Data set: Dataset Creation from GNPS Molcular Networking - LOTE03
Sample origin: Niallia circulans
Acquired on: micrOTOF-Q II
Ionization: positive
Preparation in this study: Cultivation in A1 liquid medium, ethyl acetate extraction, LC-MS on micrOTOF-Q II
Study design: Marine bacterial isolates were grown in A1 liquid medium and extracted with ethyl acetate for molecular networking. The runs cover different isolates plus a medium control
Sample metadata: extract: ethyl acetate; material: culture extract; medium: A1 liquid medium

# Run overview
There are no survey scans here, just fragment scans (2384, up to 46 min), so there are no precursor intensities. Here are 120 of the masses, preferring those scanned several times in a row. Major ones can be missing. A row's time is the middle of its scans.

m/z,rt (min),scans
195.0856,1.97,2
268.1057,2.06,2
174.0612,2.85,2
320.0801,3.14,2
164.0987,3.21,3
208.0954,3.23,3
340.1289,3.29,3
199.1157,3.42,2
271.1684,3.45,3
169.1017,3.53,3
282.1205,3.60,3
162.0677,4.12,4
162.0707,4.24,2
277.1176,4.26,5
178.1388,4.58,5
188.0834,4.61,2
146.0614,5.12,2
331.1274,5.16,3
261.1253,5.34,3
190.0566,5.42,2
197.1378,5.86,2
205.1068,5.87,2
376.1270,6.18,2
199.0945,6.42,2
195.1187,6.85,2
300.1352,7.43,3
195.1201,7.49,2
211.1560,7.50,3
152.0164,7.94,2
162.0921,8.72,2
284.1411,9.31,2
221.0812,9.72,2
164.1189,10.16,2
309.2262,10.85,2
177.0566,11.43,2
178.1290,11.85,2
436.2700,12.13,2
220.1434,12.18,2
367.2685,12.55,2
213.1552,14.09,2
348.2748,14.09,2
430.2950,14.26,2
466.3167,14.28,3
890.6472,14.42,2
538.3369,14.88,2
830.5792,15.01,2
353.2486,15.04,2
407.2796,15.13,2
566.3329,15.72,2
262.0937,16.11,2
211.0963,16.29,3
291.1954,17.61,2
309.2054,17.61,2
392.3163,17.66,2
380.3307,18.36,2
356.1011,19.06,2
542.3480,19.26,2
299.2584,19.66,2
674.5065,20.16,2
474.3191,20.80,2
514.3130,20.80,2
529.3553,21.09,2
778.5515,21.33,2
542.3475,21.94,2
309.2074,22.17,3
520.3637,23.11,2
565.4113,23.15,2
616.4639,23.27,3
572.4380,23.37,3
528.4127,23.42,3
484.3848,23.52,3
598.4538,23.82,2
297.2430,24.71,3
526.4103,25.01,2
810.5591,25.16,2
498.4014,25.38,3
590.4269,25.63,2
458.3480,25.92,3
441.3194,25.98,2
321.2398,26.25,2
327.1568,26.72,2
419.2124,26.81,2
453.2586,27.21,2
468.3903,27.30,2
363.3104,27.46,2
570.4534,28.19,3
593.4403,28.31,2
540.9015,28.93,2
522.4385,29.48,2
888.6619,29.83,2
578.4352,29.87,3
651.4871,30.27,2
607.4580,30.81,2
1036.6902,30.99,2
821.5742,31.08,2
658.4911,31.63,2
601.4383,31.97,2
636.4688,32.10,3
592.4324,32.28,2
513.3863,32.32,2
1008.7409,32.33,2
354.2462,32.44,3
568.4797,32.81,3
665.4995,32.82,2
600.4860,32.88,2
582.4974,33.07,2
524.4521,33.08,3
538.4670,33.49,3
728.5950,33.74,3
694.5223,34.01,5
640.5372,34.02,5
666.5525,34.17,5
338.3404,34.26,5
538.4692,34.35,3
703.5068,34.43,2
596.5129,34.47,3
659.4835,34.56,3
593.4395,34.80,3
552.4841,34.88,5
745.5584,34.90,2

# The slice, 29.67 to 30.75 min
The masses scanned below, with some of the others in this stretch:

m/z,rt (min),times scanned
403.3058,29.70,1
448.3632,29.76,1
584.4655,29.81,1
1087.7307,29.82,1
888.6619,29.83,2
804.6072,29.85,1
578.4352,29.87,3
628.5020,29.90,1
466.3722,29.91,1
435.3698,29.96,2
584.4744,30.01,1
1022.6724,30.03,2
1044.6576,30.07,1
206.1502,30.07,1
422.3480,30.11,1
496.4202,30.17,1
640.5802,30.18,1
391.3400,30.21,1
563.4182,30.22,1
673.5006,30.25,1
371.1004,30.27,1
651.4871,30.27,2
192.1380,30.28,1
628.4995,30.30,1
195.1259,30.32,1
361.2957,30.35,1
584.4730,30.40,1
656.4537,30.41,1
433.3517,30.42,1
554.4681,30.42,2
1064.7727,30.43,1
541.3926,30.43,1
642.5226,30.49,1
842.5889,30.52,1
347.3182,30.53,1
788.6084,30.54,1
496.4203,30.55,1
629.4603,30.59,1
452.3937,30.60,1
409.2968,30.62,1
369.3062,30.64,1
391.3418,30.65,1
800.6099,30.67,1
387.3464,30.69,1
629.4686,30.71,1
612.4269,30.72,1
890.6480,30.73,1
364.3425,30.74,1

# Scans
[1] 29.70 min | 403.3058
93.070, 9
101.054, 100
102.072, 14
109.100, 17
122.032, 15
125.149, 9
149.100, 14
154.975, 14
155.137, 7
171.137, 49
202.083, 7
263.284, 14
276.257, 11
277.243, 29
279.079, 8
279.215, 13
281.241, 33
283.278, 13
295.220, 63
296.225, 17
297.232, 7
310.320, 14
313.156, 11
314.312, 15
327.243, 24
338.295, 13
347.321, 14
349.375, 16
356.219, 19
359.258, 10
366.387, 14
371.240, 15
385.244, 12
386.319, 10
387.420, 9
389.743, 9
Best ion formula, uncertain: C22H43O6+. Much of the strong signal is not assigned to this ion.

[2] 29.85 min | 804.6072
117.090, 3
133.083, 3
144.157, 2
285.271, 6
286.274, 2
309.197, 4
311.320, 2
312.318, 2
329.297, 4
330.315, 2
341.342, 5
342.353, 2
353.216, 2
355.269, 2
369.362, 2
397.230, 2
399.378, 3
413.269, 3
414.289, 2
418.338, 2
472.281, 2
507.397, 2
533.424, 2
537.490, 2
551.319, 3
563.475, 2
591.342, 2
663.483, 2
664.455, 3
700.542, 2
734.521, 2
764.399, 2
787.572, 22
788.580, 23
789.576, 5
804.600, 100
Best ion formula, uncertain: C40H86NO14+. A better scan would help confirm this.

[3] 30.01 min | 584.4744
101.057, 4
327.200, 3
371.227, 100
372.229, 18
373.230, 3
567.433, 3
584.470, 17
Best ion formula, uncertain: C30H66NO9+. This spectrum alone may not be enough to confirm it. Confidence 0.53.
Peak formulas, by exact mass:
- m/z 371.227 C16H35O9+
- m/z 584.470 precursor
Structure candidates for C30H62O9 [M+NH4]+, most likely first:
- CCCCCCCCCCCCCCOCCOCCOCCOCCOCCOCCOCCOCCO: 0.30
- something else: 0.70

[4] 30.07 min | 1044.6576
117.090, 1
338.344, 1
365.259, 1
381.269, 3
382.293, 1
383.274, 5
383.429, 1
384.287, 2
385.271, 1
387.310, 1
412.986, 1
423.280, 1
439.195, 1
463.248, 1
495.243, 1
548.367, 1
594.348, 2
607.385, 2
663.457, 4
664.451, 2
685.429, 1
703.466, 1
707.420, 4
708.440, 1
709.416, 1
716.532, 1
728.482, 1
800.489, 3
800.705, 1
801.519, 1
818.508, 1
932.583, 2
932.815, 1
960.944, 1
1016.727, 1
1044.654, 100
Likely formula C52H91N7O13 ([M+Na]+, ion C52H91N7NaO13+). Confidence 0.75. Likely class: Peptidomimetics.
Peak formulas, by exact mass:
- m/z 338.344 C22H44NO+
- m/z 381.269 C16H37N4O6+
- m/z 1044.654 precursor

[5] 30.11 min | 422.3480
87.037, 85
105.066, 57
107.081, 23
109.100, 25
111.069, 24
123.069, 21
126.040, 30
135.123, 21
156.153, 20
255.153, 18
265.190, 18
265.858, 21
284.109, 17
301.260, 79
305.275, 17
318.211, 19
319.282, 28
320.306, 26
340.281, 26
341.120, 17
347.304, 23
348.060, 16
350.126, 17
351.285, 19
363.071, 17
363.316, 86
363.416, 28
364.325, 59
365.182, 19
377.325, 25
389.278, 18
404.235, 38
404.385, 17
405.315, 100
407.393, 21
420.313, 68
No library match. No confident formula. Small ions: 107.081 C3H11N2O2+, 105.066 C3H9N2O2+.

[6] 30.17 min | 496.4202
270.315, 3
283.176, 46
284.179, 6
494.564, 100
Likely formula C26H54O7 ([M+NH4]+, ion C26H58NO7+).

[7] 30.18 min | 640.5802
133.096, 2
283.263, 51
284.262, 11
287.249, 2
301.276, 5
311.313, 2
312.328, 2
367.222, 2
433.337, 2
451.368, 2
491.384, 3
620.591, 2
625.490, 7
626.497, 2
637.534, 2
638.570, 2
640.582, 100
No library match. Formula candidates: C39H79NO3P+ 0.08.

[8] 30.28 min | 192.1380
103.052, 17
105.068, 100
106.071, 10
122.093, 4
Best ion formula, uncertain: C12H18NO+. This spectrum alone may not be enough to confirm it. Much of the strong signal is not assigned to this ion.

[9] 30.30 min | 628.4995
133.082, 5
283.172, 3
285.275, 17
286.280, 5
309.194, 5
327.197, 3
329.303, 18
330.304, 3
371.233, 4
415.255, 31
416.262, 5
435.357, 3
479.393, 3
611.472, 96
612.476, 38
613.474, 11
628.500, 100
Tentatively CCCCCCCCCCCCCCOCCOCCOCCOCCOCCOCCOCCOCCOCCO or a related isomer (C32H66O10, [M+NH4]+). Confidence 0.53. Likely class: Organooxygen compounds.
Peak formulas, by exact mass:
- m/z 329.303 C20H41O3+
- m/z 415.255 C18H39O10+
- m/z 611.472 C32H67O10+
- m/z 628.500 precursor

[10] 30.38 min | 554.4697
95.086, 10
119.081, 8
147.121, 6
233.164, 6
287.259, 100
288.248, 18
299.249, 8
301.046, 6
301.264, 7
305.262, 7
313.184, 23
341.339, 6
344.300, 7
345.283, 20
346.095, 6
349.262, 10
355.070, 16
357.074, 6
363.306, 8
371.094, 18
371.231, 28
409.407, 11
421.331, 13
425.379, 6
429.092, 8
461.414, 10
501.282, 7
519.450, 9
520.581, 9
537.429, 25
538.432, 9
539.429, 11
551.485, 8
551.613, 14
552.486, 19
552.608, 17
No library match. No confident formula. Small ions: 119.081 C4H11N2O2+, 95.086 C7H11+.

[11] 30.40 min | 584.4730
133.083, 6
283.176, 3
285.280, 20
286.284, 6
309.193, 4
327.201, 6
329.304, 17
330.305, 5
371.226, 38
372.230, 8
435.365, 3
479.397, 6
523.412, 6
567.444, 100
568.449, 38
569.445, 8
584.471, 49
Tentatively CCCCCCCCCCCCCCOCCOCCOCCOCCOCCOCCOCCOCCO or a related isomer (C30H62O9, [M+NH4]+). Confidence 0.56. Likely class: Organooxygen compounds.
Peak formulas, by exact mass:
- m/z 285.280 C18H37O2+
- m/z 327.201 C14H31O8+
- m/z 371.226 C16H35O9+
- m/z 567.444 C30H63O9+
- m/z 584.471 precursor

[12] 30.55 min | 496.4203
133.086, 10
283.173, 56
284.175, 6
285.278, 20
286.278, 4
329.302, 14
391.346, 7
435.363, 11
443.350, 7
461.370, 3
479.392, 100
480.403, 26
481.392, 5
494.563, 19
Best ion formula, uncertain: C26H58NO7+.

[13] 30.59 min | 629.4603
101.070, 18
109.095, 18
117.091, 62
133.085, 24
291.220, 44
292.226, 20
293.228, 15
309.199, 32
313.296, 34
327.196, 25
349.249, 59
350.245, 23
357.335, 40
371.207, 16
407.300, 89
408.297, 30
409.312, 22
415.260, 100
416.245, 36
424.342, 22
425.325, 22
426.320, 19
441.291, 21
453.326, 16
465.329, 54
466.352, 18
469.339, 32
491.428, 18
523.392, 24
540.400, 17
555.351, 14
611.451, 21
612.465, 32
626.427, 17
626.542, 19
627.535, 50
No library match. No confident formula. Neutral losses: H2O to 611.451. Small ions: 101.070 C4H9N2O+.

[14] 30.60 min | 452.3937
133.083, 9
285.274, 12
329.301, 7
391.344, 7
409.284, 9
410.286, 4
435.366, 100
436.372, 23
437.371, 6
Tentatively CCCCCCCCCCCCCCOCCOCCOCCOCCOCCO or a related isomer (C24H50O6, [M+NH4]+). A better scan would help confirm this. Confidence 0.59.
Peak formulas, by exact mass:
- m/z 391.344 C22H47O5+
- m/z 435.366 C24H51O6+

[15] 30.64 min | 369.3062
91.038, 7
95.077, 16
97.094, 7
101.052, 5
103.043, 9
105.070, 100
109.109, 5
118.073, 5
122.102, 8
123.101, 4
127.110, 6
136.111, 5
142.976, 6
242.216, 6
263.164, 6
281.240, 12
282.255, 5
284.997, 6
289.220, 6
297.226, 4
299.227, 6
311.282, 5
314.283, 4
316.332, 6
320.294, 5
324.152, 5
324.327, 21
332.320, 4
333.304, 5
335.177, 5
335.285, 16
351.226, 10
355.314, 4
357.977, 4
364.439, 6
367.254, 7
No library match. No confident formula. Small ions: 105.070 C8H9+, 91.038 C3H7O3+.

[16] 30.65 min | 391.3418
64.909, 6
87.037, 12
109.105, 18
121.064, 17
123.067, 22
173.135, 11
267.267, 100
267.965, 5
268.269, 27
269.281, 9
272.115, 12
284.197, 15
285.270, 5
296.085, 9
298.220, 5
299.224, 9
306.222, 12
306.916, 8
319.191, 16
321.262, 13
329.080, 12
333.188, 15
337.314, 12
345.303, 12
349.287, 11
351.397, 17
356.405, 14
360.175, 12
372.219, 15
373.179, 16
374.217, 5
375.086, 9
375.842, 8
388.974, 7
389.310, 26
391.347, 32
Ion formula C22H47O5+; adduct and structure open. Another ion of the same compound would help confirm this. Much of the strong signal is not assigned to this ion.

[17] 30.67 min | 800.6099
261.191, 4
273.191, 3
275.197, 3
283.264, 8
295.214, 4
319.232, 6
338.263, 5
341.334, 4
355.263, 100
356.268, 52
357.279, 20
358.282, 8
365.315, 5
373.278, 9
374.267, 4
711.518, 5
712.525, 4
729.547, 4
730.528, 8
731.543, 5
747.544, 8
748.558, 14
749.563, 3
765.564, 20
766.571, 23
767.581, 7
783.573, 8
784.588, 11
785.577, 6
Best ion formula, uncertain: C48H82NO8+. Confidence 0.73.
Peak formulas, by exact mass:
- m/z 283.264 C18H35O2+
- m/z 295.214 C14H31O6+
- m/z 355.263 C24H35O2+
- m/z 357.279 C24H37O2+
- m/z 711.518 C44H71O7+
- m/z 729.547 C48H73O5+
- m/z 730.528 C43H72NO8+
- m/z 731.543 C44H75O8+
- m/z 765.564 C48H77O7+
- m/z 766.571 C48H78O7+•
- m/z 783.573 C48H79O8+
- m/z 784.588 C48H80O8+•

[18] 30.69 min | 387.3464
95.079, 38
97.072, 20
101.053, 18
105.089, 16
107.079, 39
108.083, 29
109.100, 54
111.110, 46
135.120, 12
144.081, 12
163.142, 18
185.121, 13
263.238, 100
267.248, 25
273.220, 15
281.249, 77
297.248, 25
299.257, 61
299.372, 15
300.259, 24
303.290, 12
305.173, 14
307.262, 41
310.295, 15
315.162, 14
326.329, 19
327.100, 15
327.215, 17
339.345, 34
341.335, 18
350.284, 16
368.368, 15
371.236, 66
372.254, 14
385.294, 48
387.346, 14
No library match. No confident formula. Neutral losses: CH4S to 339.345. Small ions: 144.081 C10H10N+.

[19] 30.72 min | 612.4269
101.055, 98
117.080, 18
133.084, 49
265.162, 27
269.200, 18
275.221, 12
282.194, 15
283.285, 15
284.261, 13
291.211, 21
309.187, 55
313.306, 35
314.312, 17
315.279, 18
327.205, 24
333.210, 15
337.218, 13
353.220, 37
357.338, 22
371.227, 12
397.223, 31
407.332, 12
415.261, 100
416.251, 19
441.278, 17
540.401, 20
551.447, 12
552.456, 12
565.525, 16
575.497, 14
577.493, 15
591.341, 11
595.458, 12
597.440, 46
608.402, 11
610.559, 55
Reads as siloxane background ion. A better scan would help confirm this. Confidence 0.93.

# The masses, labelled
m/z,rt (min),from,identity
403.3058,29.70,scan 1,tentatively C22H43O6+ (the spectrum may be mixed)
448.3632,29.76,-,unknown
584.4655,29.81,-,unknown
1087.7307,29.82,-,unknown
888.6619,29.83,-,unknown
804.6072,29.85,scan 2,tentatively C40H86NO14+
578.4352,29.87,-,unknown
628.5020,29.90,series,"probably a PEG-type polymer or detergent, one of a series with steps of C2H4O"
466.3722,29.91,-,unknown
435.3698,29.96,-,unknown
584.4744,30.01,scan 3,"tentatively C30H66NO9+, in a PEG-type series, so probably a contaminant"
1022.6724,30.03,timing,probably [M+H]+ of the molecule that gives 1044.6576 (C52H91N7O13)
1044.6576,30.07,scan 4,probably C52H91N7O13 [M+Na]+
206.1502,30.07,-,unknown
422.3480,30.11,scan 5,unknown
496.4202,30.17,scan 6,"probably C26H54O7 [M+NH4]+, in a PEG-type series, so probably a contaminant"
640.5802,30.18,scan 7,unknown
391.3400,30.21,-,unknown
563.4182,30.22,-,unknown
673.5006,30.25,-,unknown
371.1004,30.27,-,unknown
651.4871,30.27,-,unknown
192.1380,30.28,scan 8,tentatively C12H18NO+ (the spectrum may be mixed)
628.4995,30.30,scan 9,"tentatively CCCCCCCCCCCCCCOCCOCCOCCOCCOCCOCCOCCOCCOCCO or an isomer, C32H66O10 [M+NH4]+, usually a lab contaminant"
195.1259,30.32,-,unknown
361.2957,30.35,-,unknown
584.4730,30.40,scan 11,"tentatively CCCCCCCCCCCCCCOCCOCCOCCOCCOCCOCCOCCOCCO or an isomer, C30H62O9 [M+NH4]+, usually a lab contaminant"
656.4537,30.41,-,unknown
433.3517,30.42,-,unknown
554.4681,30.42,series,"probably a PEG-type polymer or detergent, one of a series with steps of C2H4O"
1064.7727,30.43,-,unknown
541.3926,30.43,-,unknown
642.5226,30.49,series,"probably a PEG-type polymer or detergent, one of a series with steps of C2H4O"
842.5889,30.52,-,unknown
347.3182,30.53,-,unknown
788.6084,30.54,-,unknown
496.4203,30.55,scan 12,tentatively C26H58NO7+
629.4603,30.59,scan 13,unknown
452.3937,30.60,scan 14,"tentatively CCCCCCCCCCCCCCOCCOCCOCCOCCOCCO or an isomer, C24H50O6 [M+NH4]+, usually a lab contaminant"
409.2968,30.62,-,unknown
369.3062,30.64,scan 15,unknown
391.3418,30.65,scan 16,probably C22H47O5+ (the spectrum may be mixed)
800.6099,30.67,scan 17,tentatively C48H82NO8+
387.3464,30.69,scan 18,unknown
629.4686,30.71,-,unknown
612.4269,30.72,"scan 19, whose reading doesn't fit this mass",unknown
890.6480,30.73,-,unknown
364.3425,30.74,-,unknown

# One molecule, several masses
- At 30.07 min, 2 masses probably come from one molecule, C52H91N7O13: 1044.6576 [M+Na]+ and 1022.6724 [M+H]+.